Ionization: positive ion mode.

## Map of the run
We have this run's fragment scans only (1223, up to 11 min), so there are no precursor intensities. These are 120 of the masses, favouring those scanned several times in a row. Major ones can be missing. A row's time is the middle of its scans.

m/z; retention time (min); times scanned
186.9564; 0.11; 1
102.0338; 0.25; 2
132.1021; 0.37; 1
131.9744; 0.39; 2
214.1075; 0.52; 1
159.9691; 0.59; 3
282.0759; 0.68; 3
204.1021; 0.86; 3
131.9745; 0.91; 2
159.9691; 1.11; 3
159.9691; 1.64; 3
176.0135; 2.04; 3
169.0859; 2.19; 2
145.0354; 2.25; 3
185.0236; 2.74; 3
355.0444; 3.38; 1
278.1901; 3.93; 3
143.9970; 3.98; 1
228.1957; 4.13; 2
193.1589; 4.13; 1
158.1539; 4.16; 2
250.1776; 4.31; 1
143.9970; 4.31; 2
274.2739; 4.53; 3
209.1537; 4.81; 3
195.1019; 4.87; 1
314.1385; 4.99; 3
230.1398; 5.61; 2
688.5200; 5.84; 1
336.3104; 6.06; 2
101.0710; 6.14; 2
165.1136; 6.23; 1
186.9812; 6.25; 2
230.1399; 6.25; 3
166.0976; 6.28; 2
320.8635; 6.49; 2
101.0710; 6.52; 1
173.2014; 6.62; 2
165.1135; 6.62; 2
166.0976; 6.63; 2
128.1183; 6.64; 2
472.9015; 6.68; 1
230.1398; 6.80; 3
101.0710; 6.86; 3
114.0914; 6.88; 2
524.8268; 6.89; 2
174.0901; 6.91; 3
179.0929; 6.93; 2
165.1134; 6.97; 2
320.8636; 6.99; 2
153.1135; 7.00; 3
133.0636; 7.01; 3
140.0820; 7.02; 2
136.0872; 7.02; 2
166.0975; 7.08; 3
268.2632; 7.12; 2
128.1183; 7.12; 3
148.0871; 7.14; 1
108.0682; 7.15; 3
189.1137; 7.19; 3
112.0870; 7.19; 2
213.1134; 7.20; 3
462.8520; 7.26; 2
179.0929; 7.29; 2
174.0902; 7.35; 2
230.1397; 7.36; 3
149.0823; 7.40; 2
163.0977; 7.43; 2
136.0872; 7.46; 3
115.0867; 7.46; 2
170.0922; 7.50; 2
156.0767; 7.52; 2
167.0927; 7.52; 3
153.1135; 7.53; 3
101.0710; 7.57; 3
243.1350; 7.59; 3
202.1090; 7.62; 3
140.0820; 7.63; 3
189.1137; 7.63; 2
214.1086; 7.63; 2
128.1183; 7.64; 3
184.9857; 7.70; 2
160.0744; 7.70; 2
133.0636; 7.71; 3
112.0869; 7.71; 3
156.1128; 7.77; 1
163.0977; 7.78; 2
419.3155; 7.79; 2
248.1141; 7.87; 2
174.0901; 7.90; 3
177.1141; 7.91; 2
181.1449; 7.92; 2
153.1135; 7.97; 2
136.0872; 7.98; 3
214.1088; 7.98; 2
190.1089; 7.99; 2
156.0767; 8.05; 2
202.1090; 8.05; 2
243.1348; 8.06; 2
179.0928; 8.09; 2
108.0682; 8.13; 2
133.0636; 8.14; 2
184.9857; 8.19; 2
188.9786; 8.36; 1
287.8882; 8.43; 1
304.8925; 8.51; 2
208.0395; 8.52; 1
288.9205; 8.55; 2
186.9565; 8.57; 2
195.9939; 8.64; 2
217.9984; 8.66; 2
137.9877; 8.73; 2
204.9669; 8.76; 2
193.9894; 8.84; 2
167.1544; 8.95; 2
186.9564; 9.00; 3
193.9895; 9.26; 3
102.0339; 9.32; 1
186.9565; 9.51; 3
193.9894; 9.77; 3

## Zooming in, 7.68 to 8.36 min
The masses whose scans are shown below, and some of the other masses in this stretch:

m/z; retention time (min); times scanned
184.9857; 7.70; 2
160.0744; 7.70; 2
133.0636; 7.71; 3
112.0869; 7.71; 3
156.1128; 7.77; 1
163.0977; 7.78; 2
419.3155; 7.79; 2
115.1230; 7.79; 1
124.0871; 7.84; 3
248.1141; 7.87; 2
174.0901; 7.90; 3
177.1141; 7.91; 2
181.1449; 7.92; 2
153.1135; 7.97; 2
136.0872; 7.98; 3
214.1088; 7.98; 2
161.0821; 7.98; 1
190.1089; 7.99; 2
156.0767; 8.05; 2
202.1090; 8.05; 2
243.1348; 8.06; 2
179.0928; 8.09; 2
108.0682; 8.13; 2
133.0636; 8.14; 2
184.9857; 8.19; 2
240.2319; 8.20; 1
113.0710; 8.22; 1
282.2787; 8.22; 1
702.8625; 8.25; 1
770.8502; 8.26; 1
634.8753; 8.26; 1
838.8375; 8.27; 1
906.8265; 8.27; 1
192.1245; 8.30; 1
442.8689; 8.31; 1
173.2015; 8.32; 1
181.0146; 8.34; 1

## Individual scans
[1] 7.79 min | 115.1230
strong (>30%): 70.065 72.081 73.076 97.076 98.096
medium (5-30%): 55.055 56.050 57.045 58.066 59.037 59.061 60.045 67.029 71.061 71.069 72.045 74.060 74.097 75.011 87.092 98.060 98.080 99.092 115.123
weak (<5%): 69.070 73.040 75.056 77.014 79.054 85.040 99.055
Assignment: C6H15N2+; most likely C6H14N2 as [M+H]+. No structure assigned.
Annotated peaks:
- 115.123 = C6H15N2+ precursor
- 99.092 = C5H11N2+
- 98.096 = C6H12N+
- 87.092 = C4H11N2+
- 74.097 = C4H12N+
- 73.076 = C3H9N2+
- 72.081 = C4H10N+
- 71.061 = C3H7N2+
- 70.065 = C4H8N+
- 69.070 = C5H9+
- 59.061 = C2H7N2+
- 58.066 = C3H8N+
- 57.045 = C2H5N2+
- 56.050 = C3H6N+
- 55.055 = C4H7+

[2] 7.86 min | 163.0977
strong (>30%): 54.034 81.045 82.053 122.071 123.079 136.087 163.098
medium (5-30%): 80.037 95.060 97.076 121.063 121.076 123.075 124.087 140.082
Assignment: Composition C8H11N4+; not identified further.
Annotated peaks:
- 163.098 = C8H11N4+ precursor
- 136.087 = C7H10N3+
- 124.087 = C6H10N3+
- 123.079 = C6H9N3+•
- 122.071 = C6H8N3+
- 121.076 = C7H9N2+
- 97.076 = C5H9N2+
- 95.060 = C5H7N2+
- 81.045 = C4H5N2+
- 54.034 = C3H4N+

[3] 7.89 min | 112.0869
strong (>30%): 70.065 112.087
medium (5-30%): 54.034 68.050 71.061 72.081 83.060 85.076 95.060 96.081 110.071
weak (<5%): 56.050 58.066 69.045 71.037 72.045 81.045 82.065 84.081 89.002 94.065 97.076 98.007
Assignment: Composition C5H10N3+; not identified further.
Annotated peaks:
- 112.087 = C5H10N3+ precursor
- 95.060 = C5H7N2+
- 85.076 = C4H9N2+
- 83.060 = C4H7N2+
- 81.045 = C4H5N2+
- 72.081 = C4H10N+
- 71.061 = C3H7N2+
- 70.065 = C4H8N+
- 69.045 = C3H5N2+
- 68.050 = C4H6N+
- 58.066 = C3H8N+
- 56.050 = C3H6N+
- 54.034 = C3H4N+

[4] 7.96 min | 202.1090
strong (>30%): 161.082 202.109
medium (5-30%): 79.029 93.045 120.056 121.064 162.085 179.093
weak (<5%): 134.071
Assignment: Composition C10H12N5+; not identified further.
Annotated peaks:
- 202.109 = C10H12N5+ precursor
- 161.082 = C8H9N4+
- 134.071 = C7H8N3+
- 120.056 = C6H6N3+
- 93.045 = C5H5N2+
- 79.029 = C4H3N2+

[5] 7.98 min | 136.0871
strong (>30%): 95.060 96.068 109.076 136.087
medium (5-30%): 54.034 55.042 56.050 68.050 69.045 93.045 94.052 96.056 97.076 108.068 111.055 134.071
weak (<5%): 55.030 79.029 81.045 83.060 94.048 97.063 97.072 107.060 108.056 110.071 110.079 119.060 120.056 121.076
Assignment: Composition C7H10N3+; not identified further.
Annotated peaks:
- 136.087 = C7H10N3+ precursor
- 120.056 = C6H6N3+
- 119.060 = C7H7N2+
- 110.071 = C5H8N3+
- 109.076 = C6H9N2+
- 108.068 = C6H8N2+•
- 108.056 = C5H6N3+
- 107.060 = C6H7N2+
- 97.076 = C5H9N2+
- 96.056 = C4H6N3+
- 95.060 = C5H7N2+
- 94.052 = C5H6N2+•
- 93.045 = C5H5N2+
- 83.060 = C4H7N2+
- 81.045 = C4H5N2+
- 79.029 = C4H3N2+
- 69.045 = C3H5N2+
- 68.050 = C4H6N+
- 56.050 = C3H6N+
- 55.030 = C2H3N2+
- 54.034 = C3H4N+

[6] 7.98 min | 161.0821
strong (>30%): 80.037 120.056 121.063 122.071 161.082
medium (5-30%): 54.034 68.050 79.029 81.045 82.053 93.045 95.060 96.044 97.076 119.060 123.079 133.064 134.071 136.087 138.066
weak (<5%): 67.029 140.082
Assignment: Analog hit: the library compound | CCc1noc(C2CN=CNC2)n1 | [M+H-H2O]+ | delta -2.0157 | -H2. That gives C8H9N4+. Treat the relationship as a lead only.
Annotated peaks:
- 161.082 = C8H9N4+ precursor
- 134.071 = C7H8N3+
- 122.071 = C6H8N3+
- 121.063 = C6H7N3+•
- 120.056 = C6H6N3+
- 119.060 = C7H7N2+
- 95.060 = C5H7N2+
- 93.045 = C5H5N2+
- 81.045 = C4H5N2+
- 80.037 = C4H4N2+•
- 79.029 = C4H3N2+
- 54.034 = C3H4N+

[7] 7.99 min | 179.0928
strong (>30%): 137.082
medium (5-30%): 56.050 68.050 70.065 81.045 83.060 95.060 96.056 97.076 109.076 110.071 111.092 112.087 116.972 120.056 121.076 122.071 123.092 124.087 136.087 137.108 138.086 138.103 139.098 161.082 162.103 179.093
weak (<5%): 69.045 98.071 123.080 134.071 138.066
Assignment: Composition C8H11N4O+; not identified further.
Annotated peaks:
- 179.093 = C8H11N4O+ precursor
- 161.082 = C8H9N4+
- 138.066 = C6H8N3O+
- 137.082 = C6H9N4+
- 136.087 = C7H10N3+
- 134.071 = C7H8N3+
- 124.087 = C6H10N3+
- 123.092 = C7H11N2+
- 122.071 = C6H8N3+
- 121.076 = C7H9N2+
- 120.056 = C6H6N3+
- 112.087 = C5H10N3+
- 111.092 = C6H11N2+
- 110.071 = C5H8N3+
- 109.076 = C6H9N2+
- 98.071 = C4H8N3+
- 97.076 = C5H9N2+
- 96.056 = C4H6N3+
- 95.060 = C5H7N2+
- 83.060 = C4H7N2+
- 81.045 = C4H5N2+
- 70.065 = C4H8N+
- 69.045 = C3H5N2+
- 68.050 = C4H6N+
- 56.050 = C3H6N+

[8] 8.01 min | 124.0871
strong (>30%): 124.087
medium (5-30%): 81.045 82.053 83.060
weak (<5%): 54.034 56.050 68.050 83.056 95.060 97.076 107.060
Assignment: Composition C6H10N3+; not identified further.
Annotated peaks:
- 124.087 = C6H10N3+ precursor
- 107.060 = C6H7N2+
- 97.076 = C5H9N2+
- 95.060 = C5H7N2+
- 83.060 = C4H7N2+
- 81.045 = C4H5N2+
- 68.050 = C4H6N+
- 56.050 = C3H6N+
- 54.034 = C3H4N+

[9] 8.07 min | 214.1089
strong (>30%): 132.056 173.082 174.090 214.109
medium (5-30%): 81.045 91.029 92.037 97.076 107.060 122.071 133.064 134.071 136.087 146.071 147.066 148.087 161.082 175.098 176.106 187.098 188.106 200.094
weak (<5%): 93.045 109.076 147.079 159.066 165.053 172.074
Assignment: Composition C11H12N5+; not identified further.
Annotated peaks:
- 214.109 = C11H12N5+ precursor
- 200.094 = C10H10N5+
- 188.106 = C10H12N4+•
- 187.098 = C10H11N4+
- 175.098 = C9H11N4+
- 174.090 = C9H10N4+•
- 173.082 = C9H9N4+
- 161.082 = C8H9N4+
- 159.066 = C8H7N4+
- 148.087 = C8H10N3+
- 147.066 = C7H7N4+
- 146.071 = C8H8N3+
- 136.087 = C7H10N3+
- 134.071 = C7H8N3+
- 133.064 = C7H7N3+•
- 132.056 = C7H6N3+
- 122.071 = C6H8N3+
- 109.076 = C6H9N2+
- 107.060 = C6H7N2+
- 97.076 = C5H9N2+
- 93.045 = C5H5N2+
- 91.029 = C5H3N2+
- 81.045 = C4H5N2+

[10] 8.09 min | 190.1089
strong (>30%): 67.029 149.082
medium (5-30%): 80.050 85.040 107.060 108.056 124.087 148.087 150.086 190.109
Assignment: Composition C9H12N5+; not identified further.
Annotated peaks:
- 190.109 = C9H12N5+ precursor
- 149.082 = C7H9N4+
- 148.087 = C8H10N3+
- 124.087 = C6H10N3+
- 108.056 = C5H6N3+
- 107.060 = C6H7N2+
- 80.050 = C5H6N+
- 67.029 = C3H3N2+

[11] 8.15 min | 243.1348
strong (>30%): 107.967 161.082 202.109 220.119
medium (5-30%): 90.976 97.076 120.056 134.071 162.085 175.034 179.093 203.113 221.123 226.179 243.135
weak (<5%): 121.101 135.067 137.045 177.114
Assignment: Composition C12H15N6+; not identified further. Another ion of the same compound would help confirm this.
Annotated peaks:
- 243.135 = C12H15N6+ precursor
- 202.109 = C10H12N5+
- 161.082 = C8H9N4+
- 135.067 = C6H7N4+
- 134.071 = C7H8N3+
- 120.056 = C6H6N3+
- 97.076 = C5H9N2+

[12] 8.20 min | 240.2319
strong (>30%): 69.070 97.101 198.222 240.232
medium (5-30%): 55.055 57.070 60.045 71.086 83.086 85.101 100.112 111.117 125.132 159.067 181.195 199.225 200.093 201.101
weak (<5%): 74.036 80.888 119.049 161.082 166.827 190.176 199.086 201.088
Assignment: Composition C15H30NO+; not identified further.
Annotated peaks:
- 240.232 = C15H30NO+ precursor
- 198.222 = C13H28N+
- 181.195 = C13H25+
- 125.132 = C9H17+
- 111.117 = C8H15+
- 100.112 = C6H14N+
- 97.101 = C7H13+
- 85.101 = C6H13+
- 83.086 = C6H11+
- 71.086 = C5H11+
- 69.070 = C5H9+
- 60.045 = C2H6NO+
- 57.070 = C4H9+
- 55.055 = C4H7+

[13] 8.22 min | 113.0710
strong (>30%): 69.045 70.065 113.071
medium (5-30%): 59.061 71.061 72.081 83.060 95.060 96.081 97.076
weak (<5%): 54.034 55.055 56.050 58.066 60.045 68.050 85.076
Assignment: Composition C5H9N2O+; not identified further.
Annotated peaks:
- 113.071 = C5H9N2O+ precursor
- 95.060 = C5H7N2+
- 85.076 = C4H9N2+
- 83.060 = C4H7N2+
- 71.061 = C3H7N2+
- 70.065 = C4H8N+
- 69.045 = C3H5N2+
- 68.050 = C4H6N+
- 60.045 = C2H6NO+
- 59.061 = C2H7N2+
- 58.066 = C3H8N+
- 56.050 = C3H6N+
- 55.055 = C4H7+
- 54.034 = C3H4N+

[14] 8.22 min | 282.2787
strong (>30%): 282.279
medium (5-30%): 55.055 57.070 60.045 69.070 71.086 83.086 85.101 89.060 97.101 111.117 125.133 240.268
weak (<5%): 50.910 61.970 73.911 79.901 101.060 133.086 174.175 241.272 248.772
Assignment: Composition C18H36NO+; not identified further.
Chance of each structure:
- N-[(E)-hexadec-2-enyl]acetamide, CCCCCCCCCCCCCC=CCNC(C)=O as [M+H]+ (44%)
- N-[(2S,3R)-3-hydroxyhexadecan-2-yl]acetamide, CCCCCCCCCCCCCC(O)C(C)NC(C)=O as [M+H-H2O]+ (8%)
- not listed (48%)
Annotated peaks:
- 282.279 = C18H36NO+ precursor
- 240.268 = C16H34N+
- 125.133 = C9H17+
- 111.117 = C8H15+
- 97.101 = C7H13+
- 85.101 = C6H13+
- 83.086 = C6H11+
- 71.086 = C5H11+
- 69.070 = C5H9+
- 60.045 = C2H6NO+
- 57.070 = C4H9+
- 55.055 = C4H7+

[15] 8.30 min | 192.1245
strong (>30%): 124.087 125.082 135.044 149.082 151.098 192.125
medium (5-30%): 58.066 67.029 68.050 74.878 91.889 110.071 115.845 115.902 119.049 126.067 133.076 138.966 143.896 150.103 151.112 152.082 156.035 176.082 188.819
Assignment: Composition C9H14N5+; not identified further.
Annotated peaks:
- 192.125 = C9H14N5+ precursor
- 151.098 = C7H11N4+
- 150.103 = C8H12N3+
- 149.082 = C7H9N4+
- 133.076 = C8H9N2+
- 125.082 = C5H9N4+
- 124.087 = C6H10N3+
- 110.071 = C5H8N3+
- 68.050 = C4H6N+
- 67.029 = C3H3N2+
- 58.066 = C3H8N+

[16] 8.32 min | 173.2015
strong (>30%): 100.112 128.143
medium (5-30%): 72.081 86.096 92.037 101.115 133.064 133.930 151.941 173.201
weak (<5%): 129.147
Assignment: C10H25N2+; most likely C10H24N2 as [M+H]+. No structure assigned. Class: Organonitrogen compounds.
Annotated peaks:
- 173.201 = C10H25N2+ precursor
- 128.143 = C8H18N+
- 100.112 = C6H14N+
- 86.096 = C5H12N+
- 72.081 = C4H10N+

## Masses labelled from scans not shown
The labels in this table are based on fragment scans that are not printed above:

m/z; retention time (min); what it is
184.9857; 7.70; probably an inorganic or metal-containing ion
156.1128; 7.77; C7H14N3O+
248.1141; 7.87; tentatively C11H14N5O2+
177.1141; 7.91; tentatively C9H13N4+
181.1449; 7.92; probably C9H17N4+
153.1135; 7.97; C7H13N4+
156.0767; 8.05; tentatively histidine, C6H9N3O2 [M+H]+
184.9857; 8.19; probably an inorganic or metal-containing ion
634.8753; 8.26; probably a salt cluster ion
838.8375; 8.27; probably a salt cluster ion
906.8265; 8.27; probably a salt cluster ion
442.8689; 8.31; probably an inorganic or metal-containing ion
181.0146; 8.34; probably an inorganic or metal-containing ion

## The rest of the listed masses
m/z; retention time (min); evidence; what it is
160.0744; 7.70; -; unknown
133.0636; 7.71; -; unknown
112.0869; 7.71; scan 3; C5H10N3+
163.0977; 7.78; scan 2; C8H11N4+
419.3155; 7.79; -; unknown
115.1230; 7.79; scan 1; probably C6H14N2 [M+H]+
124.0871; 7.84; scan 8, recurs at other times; C6H10N3+ (perhaps background, or a peak's tail)
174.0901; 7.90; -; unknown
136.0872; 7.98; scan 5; C7H10N3+
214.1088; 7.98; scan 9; C11H12N5+
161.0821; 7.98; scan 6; C8H9N4+
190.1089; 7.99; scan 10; C9H12N5+
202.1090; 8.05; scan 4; C10H12N5+
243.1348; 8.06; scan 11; probably C12H15N6+
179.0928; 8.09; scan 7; C8H11N4O+
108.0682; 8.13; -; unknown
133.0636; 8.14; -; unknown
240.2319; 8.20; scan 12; C15H30NO+
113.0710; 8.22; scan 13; C5H9N2O+
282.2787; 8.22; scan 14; C18H36NO+
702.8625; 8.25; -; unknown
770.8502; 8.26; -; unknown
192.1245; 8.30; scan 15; C9H14N5+
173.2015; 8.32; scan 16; probably C10H24N2 [M+H]+